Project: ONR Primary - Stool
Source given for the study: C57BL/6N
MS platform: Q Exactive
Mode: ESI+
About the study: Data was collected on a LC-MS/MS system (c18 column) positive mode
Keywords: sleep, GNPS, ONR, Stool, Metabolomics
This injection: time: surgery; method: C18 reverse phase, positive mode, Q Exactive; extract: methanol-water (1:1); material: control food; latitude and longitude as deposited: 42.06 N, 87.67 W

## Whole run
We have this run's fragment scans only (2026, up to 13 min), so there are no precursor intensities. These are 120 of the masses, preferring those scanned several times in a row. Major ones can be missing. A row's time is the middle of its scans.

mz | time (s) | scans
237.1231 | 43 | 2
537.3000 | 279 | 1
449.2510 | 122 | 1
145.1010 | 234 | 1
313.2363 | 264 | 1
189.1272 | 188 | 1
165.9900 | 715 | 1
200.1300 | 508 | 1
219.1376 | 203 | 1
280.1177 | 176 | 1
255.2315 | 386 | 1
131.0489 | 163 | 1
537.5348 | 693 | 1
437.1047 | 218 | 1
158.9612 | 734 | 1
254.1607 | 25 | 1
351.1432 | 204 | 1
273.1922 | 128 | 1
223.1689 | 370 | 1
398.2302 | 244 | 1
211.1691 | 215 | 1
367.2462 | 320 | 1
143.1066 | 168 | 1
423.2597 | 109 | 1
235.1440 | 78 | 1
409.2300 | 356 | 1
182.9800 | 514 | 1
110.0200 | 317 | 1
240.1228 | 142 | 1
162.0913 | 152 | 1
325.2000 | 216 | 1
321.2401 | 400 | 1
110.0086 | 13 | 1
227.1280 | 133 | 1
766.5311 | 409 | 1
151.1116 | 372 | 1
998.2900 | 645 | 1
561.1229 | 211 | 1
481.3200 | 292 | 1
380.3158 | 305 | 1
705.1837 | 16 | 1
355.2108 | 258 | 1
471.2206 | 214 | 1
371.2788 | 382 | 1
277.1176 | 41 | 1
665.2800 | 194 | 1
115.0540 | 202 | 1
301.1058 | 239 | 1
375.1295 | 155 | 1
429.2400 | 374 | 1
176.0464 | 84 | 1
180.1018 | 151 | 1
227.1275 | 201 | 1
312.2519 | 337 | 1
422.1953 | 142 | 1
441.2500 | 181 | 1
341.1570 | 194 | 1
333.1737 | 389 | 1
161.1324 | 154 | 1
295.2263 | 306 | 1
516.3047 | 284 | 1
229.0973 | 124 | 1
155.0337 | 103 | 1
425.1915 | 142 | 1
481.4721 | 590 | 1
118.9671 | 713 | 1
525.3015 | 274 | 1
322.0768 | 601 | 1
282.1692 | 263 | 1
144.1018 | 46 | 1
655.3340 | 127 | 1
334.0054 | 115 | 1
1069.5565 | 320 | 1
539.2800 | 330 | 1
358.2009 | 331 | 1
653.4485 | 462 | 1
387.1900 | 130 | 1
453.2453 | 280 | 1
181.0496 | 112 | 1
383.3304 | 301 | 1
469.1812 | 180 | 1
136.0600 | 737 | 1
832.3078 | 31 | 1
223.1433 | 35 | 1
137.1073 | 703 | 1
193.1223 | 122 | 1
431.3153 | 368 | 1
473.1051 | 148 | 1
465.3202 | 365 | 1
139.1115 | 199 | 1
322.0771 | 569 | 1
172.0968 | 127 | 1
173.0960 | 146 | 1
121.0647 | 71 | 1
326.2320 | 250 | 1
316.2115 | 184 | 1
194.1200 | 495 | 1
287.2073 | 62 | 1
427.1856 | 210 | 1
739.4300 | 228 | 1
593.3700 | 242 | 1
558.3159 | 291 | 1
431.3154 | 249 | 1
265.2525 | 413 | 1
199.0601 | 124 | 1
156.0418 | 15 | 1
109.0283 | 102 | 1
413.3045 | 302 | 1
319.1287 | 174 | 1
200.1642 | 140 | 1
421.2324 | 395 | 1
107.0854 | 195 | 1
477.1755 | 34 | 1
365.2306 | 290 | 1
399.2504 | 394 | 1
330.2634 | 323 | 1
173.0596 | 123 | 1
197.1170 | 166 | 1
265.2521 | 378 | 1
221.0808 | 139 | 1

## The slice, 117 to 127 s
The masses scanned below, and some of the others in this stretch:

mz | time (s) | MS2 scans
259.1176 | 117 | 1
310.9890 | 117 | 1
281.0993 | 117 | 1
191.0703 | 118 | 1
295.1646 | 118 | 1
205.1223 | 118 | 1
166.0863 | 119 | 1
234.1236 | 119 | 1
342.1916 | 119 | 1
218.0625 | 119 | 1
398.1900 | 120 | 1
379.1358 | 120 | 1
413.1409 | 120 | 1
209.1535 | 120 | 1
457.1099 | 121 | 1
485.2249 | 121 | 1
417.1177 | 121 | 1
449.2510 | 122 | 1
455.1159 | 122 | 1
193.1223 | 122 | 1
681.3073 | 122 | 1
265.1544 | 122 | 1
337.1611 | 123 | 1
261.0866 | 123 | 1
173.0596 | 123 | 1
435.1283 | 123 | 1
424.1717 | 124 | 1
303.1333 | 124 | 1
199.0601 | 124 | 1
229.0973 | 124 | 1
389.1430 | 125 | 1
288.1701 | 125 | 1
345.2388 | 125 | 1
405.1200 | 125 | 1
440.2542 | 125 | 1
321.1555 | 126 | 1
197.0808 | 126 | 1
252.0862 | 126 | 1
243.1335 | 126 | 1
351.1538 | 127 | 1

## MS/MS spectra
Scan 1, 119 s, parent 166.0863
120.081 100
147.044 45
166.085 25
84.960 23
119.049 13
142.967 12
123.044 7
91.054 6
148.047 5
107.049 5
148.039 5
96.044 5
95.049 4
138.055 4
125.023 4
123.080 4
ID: Ion C9H12NO2+, likely [M+H]+ of C9H11NO2; structure open.
Candidates for C9H11NO2 [M+H]+, with the chance of each: Phenylalanine, NC(Cc1ccccc1)C(=O)O 0.20; 2,3,6,7-tetrahydro-1H-indole-2-carboxylic acid, O=C(O)C1CC2=C(CCC=C2)N1 0.10; 4,5-bis(ethenyl)-2,3-dihydro-1H-pyrrole-2-carboxylic acid, C=CC1=C(C=C)NC(C(=O)O)C1 0.03; none of these 0.67
Peak assignments: 166.085 = C9H12NO2+ precursor; 138.055 = C7H8NO2+ loss of C2H4; 123.080 = C8H11O+ loss of HNCO; 123.044 = C7H7O2+ loss of C2H5N; 120.081 = C8H10N+ loss of CH2O2; 119.049 = C8H7O+ loss of CH5NO; 107.049 = C7H7O+ loss of C2H5NO; 96.044 = C5H6NO+ loss of C4H6O; 95.049 = C6H7O+ loss of C3H5NO; 91.054 = C7H7+ loss of C2H5NO2

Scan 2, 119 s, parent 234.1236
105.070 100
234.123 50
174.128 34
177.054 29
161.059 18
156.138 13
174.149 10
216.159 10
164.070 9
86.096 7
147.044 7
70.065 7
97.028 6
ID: Tentative composition C12H16N3O2+. The call may need more than this one scan.
Peak assignments: 234.123 = C12H16N3O2+ precursor; 164.070 = C9H10NO2+ loss of C3H6N2; 161.059 = C10H9O2+ loss of C2H7N3; 147.044 = C9H7O2+ loss of C3H9N3; 105.070 = C8H9+; 97.028 = C5H5O2+; 86.096 = C5H12N+; 70.065 = C4H8N+

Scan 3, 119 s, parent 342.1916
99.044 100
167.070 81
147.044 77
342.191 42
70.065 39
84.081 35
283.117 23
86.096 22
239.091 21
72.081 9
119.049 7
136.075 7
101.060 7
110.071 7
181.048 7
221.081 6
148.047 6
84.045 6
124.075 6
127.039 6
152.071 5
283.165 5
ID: By mass alone: 136.075 C8H10NO+, 127.039 C6H7O3+, 124.075 C7H10NO+, 110.071 C5H8N3+, 101.060 C5H9O2+, 99.044 C5H7O2+, 86.096 C5H12N+, 84.081 C5H10N+, 84.045 C4H6NO+, 72.081 C4H10N+, 70.065 C4H8N+. Often a marker: 86.096 (leucine or isoleucine immonium), 84.081 (lysine or pipecolate immonium), 70.065 (proline immonium); isomers are possible. Formula candidates: C17H28NO6+ 0.45. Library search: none.

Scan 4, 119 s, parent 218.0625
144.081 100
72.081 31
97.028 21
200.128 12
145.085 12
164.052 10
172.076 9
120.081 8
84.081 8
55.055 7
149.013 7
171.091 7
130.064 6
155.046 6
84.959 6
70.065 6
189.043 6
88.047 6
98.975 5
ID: Formula candidates: C12H12NOS+ 0.64. Assuming C12H12NOS+: assigned product ions: 172.076 C11H10NO+, 144.081 C10H10N+, 130.064 C9H8N+, 120.081 C8H10N+, 70.065 C4H8N+, 55.055 C4H7+. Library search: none.

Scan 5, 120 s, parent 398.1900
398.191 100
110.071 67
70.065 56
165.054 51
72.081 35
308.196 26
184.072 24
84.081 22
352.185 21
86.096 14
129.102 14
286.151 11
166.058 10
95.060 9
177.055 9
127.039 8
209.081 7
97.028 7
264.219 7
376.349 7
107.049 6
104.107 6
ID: Neutral losses: CH2O2 to 352.185. By mass alone: 129.102 C6H13N2O+, 127.039 C6H7O3+, 110.071 C5H8N3+, 104.107 C5H14NO+, 97.028 C5H5O2+, 95.060 C5H7N2+, 86.096 C5H12N+, 84.081 C5H10N+, 72.081 C4H10N+, 70.065 C4H8N+. Often a marker: 110.071 (histidine immonium), 84.081 (lysine or pipecolate immonium), 70.065 (proline immonium); isomers are possible. Formula candidates: C18H28N3O7+ 0.19. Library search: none.

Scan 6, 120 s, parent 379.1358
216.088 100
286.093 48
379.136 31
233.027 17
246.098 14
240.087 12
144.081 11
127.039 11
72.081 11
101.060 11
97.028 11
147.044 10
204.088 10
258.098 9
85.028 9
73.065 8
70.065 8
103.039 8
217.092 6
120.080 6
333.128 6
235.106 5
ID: Ion C15H19N6O6+, likely [M+H]+ of C15H18N6O6; structure open. A better scan would help confirm this.
Candidates for C15H18N6O6 [M+H]+, with the chance of each: COC(=O)NC(C(=O)O)C(O)Cc1c(C)nc2n(C)c3nc[nH]c3c(=O)n12 (in silico) 0.18; none of these 0.82
Peak assignments: 379.136 = C15H19N6O6+ precursor; 286.093 = C13H12N5O3+ loss of C2H7NO3; 216.088 = C10H10N5O+; 204.088 = C9H10N5O+; 147.044 = C9H7O2+; 144.081 = C10H10N+; 127.039 = C6H7O3+; 120.080 = C8H10N+; 103.039 = C4H7O3+; 101.060 = C5H9O2+; 97.028 = C5H5O2+; 85.028 = C4H5O2+; 73.065 = C4H9O+; 72.081 = C4H10N+; 70.065 = C4H8N+

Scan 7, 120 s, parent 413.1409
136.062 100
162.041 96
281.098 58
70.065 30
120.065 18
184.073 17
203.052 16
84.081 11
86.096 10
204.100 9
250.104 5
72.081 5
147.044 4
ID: Likely N6-Threonylcarbamoyladenosine, CC(O)C(NC(=O)Nc1ncnc2c1ncn2C1OC(CO)C(O)C1O)C(=O)O (C15H20N6O8, [M+H]+).
Candidates for C15H20N6O8 [M+H]+, with the chance of each: N6-Threonylcarbamoyladenosine, CC(O)C(NC(=O)Nc1ncnc2c1ncn2C1OC(CO)C(O)C1O)C(=O)O 0.73; none of these 0.27
Peak assignments: 162.041 = C6H4N5O+; 147.044 = C9H7O2+; 136.062 = C5H6N5+ protonated adenine; 120.065 = C4H10NO3+ (piece *NC(C(=O)O)C(C)O); 86.096 = C5H12N+; 84.081 = C5H10N+; 72.081 = C4H10N+; 70.065 = C4H8N+

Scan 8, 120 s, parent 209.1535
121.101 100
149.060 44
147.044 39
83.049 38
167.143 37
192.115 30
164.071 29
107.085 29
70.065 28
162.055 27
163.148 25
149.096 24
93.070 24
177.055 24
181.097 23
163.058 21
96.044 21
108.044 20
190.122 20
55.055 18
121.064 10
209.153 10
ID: Neutral losses: C2H2O to 167.143, CH2O2 to 163.148. By mass alone: 167.143 C11H19O+, 163.148 C12H19+, 121.101 C9H13+, 121.064 C8H9O+, 107.085 C8H11+, 93.070 C7H9+, 83.049 C5H7O+, 55.055 C4H7+. No formula scored well. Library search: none.

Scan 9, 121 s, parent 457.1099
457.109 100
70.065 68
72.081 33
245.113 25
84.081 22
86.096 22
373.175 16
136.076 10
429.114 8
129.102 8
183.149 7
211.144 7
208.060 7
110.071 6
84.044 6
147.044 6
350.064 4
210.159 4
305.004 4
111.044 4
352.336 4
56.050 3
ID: By mass alone: 136.076 C8H10NO+, 129.102 C6H13N2O+, 111.044 C6H7O2+, 110.071 C5H8N3+, 86.096 C5H12N+, 84.081 C5H10N+, 84.044 C4H6NO+, 72.081 C4H10N+, 70.065 C4H8N+. Often a marker: 86.096 (leucine or isoleucine immonium), 84.081 (lysine or pipecolate immonium), 70.065 (proline immonium); isomers are possible. No formula scored well. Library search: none.

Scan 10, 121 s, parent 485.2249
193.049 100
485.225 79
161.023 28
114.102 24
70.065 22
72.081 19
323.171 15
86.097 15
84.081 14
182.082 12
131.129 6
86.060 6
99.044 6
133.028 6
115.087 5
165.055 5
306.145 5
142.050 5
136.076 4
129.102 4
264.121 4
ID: Neutral losses: C6H10O5 to 323.171. By mass alone: 131.129 C5H15N4+, 115.087 C5H11N2O+, 114.102 C5H12N3+, 99.044 C5H7O2+, 86.097 C5H12N+, 86.060 C4H8NO+, 84.081 C5H10N+, 72.081 C4H10N+, 70.065 C4H8N+. Often a marker: 70.065 (proline immonium); isomers are possible. No formula scored well. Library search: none.

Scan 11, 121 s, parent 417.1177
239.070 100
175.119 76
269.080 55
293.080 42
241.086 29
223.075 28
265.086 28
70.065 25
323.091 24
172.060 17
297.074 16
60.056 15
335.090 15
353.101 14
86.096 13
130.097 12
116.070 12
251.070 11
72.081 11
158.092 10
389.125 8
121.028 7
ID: Neutral losses: CH2O2 + H2O to 353.101, C6H8O6 to 241.086. By mass alone: 172.060 C7H10NO4+, 158.092 C6H12N3O2+, 130.097 C5H12N3O+, 116.070 C5H10NO2+, 86.096 C5H12N+, 72.081 C4H10N+, 70.065 C4H8N+. Often a marker: 70.065 (proline immonium); isomers are possible. Formula candidates: C14H21N6O7S+ 0.08. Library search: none.

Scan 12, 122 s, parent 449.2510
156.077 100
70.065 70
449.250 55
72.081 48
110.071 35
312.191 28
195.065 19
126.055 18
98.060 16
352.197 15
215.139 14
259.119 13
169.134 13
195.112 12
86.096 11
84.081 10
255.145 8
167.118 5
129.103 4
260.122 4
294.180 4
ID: Ion C21H33N6O5+, likely [M+H]+ of C21H32N6O5; structure open.
Candidates for C21H32N6O5 [M+H]+, with the chance of each: CC(C)C(NC(=O)C1CCCN1C(=O)C1CCCN1)C(=O)NC(Cc1cnc[nH]1)C(=O)O (in silico) 0.22; none of these 0.78
Peak assignments: 449.250 = C21H33N6O5+ precursor; 352.197 = C16H26N5O4+ loss of C5H7NO; 312.191 = C15H26N3O4+; 259.119 = C13H15N4O2+; 255.145 = C11H19N4O3+; 215.139 = C10H19N2O3+; 195.112 = C10H15N2O2+; 169.134 = C9H17N2O+; 167.118 = C9H15N2O+; 156.077 = C6H10N3O2+; 129.103 = C6H13N2O+; 126.055 = C6H8NO2+; 110.071 = C5H8N3+; 98.060 = C5H8NO+; 86.096 = C5H12N+; 84.081 = C5H10N+; 72.081 = C4H10N+; 70.065 = C4H8N+

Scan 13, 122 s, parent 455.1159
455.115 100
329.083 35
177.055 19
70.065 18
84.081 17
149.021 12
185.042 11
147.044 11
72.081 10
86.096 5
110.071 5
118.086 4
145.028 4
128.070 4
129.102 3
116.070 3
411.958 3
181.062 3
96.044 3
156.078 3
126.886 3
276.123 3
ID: By mass alone: 128.070 C6H10NO2+, 118.086 C5H12NO2+, 116.070 C5H10NO2+, 110.071 C5H8N3+, 96.044 C5H6NO+, 86.096 C5H12N+, 84.081 C5H10N+, 72.081 C4H10N+, 70.065 C4H8N+. Often a marker: 84.081 (lysine or pipecolate immonium), 70.065 (proline immonium); isomers are possible. No formula scored well. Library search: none.

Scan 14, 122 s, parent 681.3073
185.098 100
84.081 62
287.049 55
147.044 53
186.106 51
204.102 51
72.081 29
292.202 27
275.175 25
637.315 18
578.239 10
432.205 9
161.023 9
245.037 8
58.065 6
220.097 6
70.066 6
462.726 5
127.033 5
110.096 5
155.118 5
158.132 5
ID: By mass alone: 155.118 C8H15N2O+, 110.096 C7H12N+, 84.081 C5H10N+, 72.081 C4H10N+, 70.066 C4H8N+, 58.065 C3H8N+. Often a marker: 84.081 (lysine or pipecolate immonium); isomers are possible. No formula scored well. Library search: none.

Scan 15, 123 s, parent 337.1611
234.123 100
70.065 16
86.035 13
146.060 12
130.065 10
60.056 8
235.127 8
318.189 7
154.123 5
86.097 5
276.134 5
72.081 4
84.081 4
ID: Tentative composition C14H21N6O4+. This ion alone may not settle the call.
Peak assignments: 234.123 = C12H16N3O2+; 154.123 = C9H16NO+; 146.060 = C9H8NO+; 130.065 = C9H8N+; 86.097 = C5H12N+; 84.081 = C5H10N+; 72.081 = C4H10N+; 70.065 = C4H8N+

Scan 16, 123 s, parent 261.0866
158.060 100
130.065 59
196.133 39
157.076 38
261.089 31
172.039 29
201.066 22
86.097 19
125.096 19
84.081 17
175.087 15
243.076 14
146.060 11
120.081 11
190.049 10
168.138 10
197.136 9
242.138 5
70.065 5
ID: Ion C13H13N2O4+, likely [M+H]+ of C13H12N2O4; structure open.
Peak assignments: 261.089 = C13H13N2O4+ precursor; 243.076 = C13H11N2O3+ loss of H2O; 201.066 = C11H9N2O2+ loss of C2H4O2; 190.049 = C10H8NO3+ loss of C3H5NO; 175.087 = C10H11N2O+ loss of C3H2O3; 172.039 = C10H6NO2+ loss of C3H7NO2; 158.060 = C10H8NO+; 157.076 = C10H9N2+; 146.060 = C9H8NO+; 130.065 = C9H8N+; 120.081 = C8H10N+; 70.065 = C4H8N+

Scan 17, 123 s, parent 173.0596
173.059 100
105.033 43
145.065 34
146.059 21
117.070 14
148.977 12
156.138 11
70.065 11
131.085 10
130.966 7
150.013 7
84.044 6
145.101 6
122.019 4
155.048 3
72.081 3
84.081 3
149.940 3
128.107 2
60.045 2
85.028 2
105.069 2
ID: Neutral losses: CO to 145.065. By mass alone: 117.070 C9H9+, 84.081 C5H10N+, 70.065 C4H8N+. Often a marker: 70.065 (proline immonium); isomers are possible. No formula scored well. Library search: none.

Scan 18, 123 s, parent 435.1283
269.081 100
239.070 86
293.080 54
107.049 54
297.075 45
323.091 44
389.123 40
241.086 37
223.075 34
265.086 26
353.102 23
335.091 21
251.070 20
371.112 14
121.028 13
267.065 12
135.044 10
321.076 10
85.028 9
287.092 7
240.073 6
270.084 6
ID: Ion formula C21H23O10+; adduct and structure open.
Peak assignments: 389.123 = C20H21O8+ loss of CH2O2; 371.112 = C20H19O7+ loss of CH2O2 + H2O; 353.102 = C20H17O6+; 335.091 = C20H15O5+; 323.091 = C19H15O5+; 321.076 = C19H13O5+; 297.075 = C17H13O5+; 293.080 = C18H13O4+; 287.092 = C16H15O5+; 269.081 = C16H13O4+; 267.065 = C16H11O4+; 265.086 = C17H13O3+; 251.070 = C16H11O3+; 241.086 = C15H13O3+; 239.070 = C15H11O3+; 223.075 = C15H11O2+; 135.044 = C8H7O2+; 121.028 = C7H5O2+; 107.049 = C7H7O+; 85.028 = C4H5O2+

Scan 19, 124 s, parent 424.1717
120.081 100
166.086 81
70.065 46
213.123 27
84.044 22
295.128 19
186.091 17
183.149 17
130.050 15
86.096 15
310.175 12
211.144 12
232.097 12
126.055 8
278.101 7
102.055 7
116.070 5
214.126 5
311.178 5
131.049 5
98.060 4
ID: Ion C19H26N3O8+, likely [M+H]+ of C19H25N3O8; structure open.
Candidates for C19H25N3O8 [M+H]+, with the chance of each: NC(CCC(=O)NC(CCC(=O)NC(Cc1ccccc1)C(=O)O)C(=O)O)C(=O)O (in silico) 0.17; NC(CCC(=O)NC(CCC(=O)O)C(=O)NC(Cc1ccccc1)C(=O)O)C(=O)O (in silico) 0.03; none of these 0.80
Peak assignments: 310.175 = C15H24N3O4+; 295.128 = C14H19N2O5+; 278.101 = C14H16NO5+; 232.097 = C13H14NO3+; 213.123 = C10H17N2O3+; 211.144 = C11H19N2O2+; 186.091 = C12H12NO+; 183.149 = C10H19N2O+; 166.086 = C9H12NO2+; 131.049 = C9H7O+; 130.050 = C5H8NO3+; 126.055 = C6H8NO2+; 120.081 = C8H10N+; 116.070 = C5H10NO2+; 102.055 = C4H8NO2+; 98.060 = C5H8NO+; 86.096 = C5H12N+; 84.044 = C4H6NO+; 70.065 = C4H8N+

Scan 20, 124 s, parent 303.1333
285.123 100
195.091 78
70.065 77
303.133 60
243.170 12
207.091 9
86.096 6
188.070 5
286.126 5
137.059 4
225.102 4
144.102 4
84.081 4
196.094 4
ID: [M+H]+ of C16H18N2O4; best candidate, uncertain: Aspergillspin B, OCC(O)C(O)CC(O)c1nccc2c1[nH]c1ccccc12.
Candidates for C16H18N2O4 [M+H]+, with the chance of each: Aspergillspin B, OCC(O)C(O)CC(O)c1nccc2c1[nH]c1ccccc12 0.52; none of these 0.48
Peak assignments: 303.133 = C16H19N2O4+ precursor; 285.123 = C16H17N2O3+ loss of H2O; 225.102 = C14H13N2O+ loss of C2H6O3; 207.091 = C14H11N2+; 195.091 = C13H11N2+; 188.070 = C11H10NO2+; 144.102 = C7H14NO2+; 137.059 = C8H9O2+; 86.096 = C5H12N+; 84.081 = C5H10N+; 70.065 = C4H8N+

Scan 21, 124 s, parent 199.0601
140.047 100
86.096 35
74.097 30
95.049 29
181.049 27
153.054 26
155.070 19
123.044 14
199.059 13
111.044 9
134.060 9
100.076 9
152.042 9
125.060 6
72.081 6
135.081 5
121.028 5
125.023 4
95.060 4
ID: Neutral losses: H2O to 181.049, CO2 to 155.070, CH2O2 to 153.054. By mass alone: 155.070 C8H11O3+, 153.054 C8H9O3+, 125.060 C7H9O2+, 123.044 C7H7O2+, 111.044 C6H7O2+, 95.049 C6H7O+. No formula scored well. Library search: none.

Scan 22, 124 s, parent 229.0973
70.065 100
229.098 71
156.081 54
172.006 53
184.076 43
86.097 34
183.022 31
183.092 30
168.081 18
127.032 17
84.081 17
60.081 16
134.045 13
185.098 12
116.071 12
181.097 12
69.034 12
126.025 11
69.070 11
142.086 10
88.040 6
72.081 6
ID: Neutral losses: CH3NO to 184.076, CH2O2 to 183.092. By mass alone: 156.081 C11H10N+, 72.081 C4H10N+, 70.065 C4H8N+, 69.070 C5H9+, 69.034 C4H5O+, 60.081 C3H10N+. Often a marker: 70.065 (proline immonium); isomers are possible. No formula scored well. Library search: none.

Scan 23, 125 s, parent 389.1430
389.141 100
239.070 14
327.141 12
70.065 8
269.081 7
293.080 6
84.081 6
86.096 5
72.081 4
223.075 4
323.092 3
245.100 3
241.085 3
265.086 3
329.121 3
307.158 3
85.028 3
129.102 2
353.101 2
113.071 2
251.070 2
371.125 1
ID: By mass alone: 129.102 C6H13N2O+, 113.071 C5H9N2O+, 86.096 C5H12N+, 85.028 C4H5O2+, 84.081 C5H10N+, 72.081 C4H10N+, 70.065 C4H8N+. Often a marker: 86.096 (leucine or isoleucine immonium), 84.081 (lysine or pipecolate immonium), 70.065 (proline immonium); isomers are possible. No formula scored well. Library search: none.

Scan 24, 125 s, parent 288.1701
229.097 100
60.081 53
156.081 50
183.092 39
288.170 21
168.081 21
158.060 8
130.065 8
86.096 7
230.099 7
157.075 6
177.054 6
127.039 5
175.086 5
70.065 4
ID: Tentative composition C16H22N3O2+.
Candidates for C16H22N3O2 [M]+, with the chance of each: C[N+](C)(C)CC1NC(C(=O)O)Cc2c1[nH]c1ccccc21 (in silico) 0.20; none of these 0.80
Peak assignments: 288.170 = C16H22N3O2+ precursor; 229.097 = C13H13N2O2+ loss of C3H9N; 183.092 = C12H11N2+; 175.086 = C10H11N2O+; 168.081 = C12H10N+; 158.060 = C10H8NO+; 156.081 = C11H10N+; 130.065 = C9H8N+; 86.096 = C5H12N+; 70.065 = C4H8N+; 60.081 = C3H10N+

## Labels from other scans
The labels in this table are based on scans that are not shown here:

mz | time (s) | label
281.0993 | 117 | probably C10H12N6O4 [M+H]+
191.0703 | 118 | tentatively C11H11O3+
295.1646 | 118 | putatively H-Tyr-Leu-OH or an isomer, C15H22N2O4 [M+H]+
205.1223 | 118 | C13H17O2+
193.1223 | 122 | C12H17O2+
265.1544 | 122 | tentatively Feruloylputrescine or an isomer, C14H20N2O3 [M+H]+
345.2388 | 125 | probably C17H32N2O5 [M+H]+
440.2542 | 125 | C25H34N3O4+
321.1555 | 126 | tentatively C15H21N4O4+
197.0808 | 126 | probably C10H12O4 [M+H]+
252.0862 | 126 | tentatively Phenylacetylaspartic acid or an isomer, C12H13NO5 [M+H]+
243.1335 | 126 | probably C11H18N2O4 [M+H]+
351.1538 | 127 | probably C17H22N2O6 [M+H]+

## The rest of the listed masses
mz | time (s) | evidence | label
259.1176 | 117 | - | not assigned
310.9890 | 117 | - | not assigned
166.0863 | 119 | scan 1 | probably C9H11NO2 [M+H]+
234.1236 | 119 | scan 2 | tentatively C12H16N3O2+
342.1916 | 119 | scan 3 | not assigned
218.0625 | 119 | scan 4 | not assigned
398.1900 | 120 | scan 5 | not assigned
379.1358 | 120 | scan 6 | probably C15H18N6O6 [M+H]+
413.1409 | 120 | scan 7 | likely N6-Threonylcarbamoyladenosine, C15H20N6O8 [M+H]+
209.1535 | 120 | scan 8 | not assigned
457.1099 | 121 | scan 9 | not assigned
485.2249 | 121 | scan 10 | not assigned
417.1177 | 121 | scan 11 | not assigned
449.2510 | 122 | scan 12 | probably C21H32N6O5 [M+H]+
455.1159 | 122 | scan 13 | not assigned
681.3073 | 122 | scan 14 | not assigned
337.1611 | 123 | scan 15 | tentatively C14H21N6O4+
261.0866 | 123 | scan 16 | probably C13H12N2O4 [M+H]+
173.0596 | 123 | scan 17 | not assigned
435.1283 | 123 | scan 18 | C21H23O10+
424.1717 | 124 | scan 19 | probably C19H25N3O8 [M+H]+
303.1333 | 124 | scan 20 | tentatively Aspergillspin B, C16H18N2O4 [M+H]+
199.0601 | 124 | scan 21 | not assigned
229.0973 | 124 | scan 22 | not assigned
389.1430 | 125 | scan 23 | not assigned
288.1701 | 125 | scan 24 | tentatively C16H22N3O2+
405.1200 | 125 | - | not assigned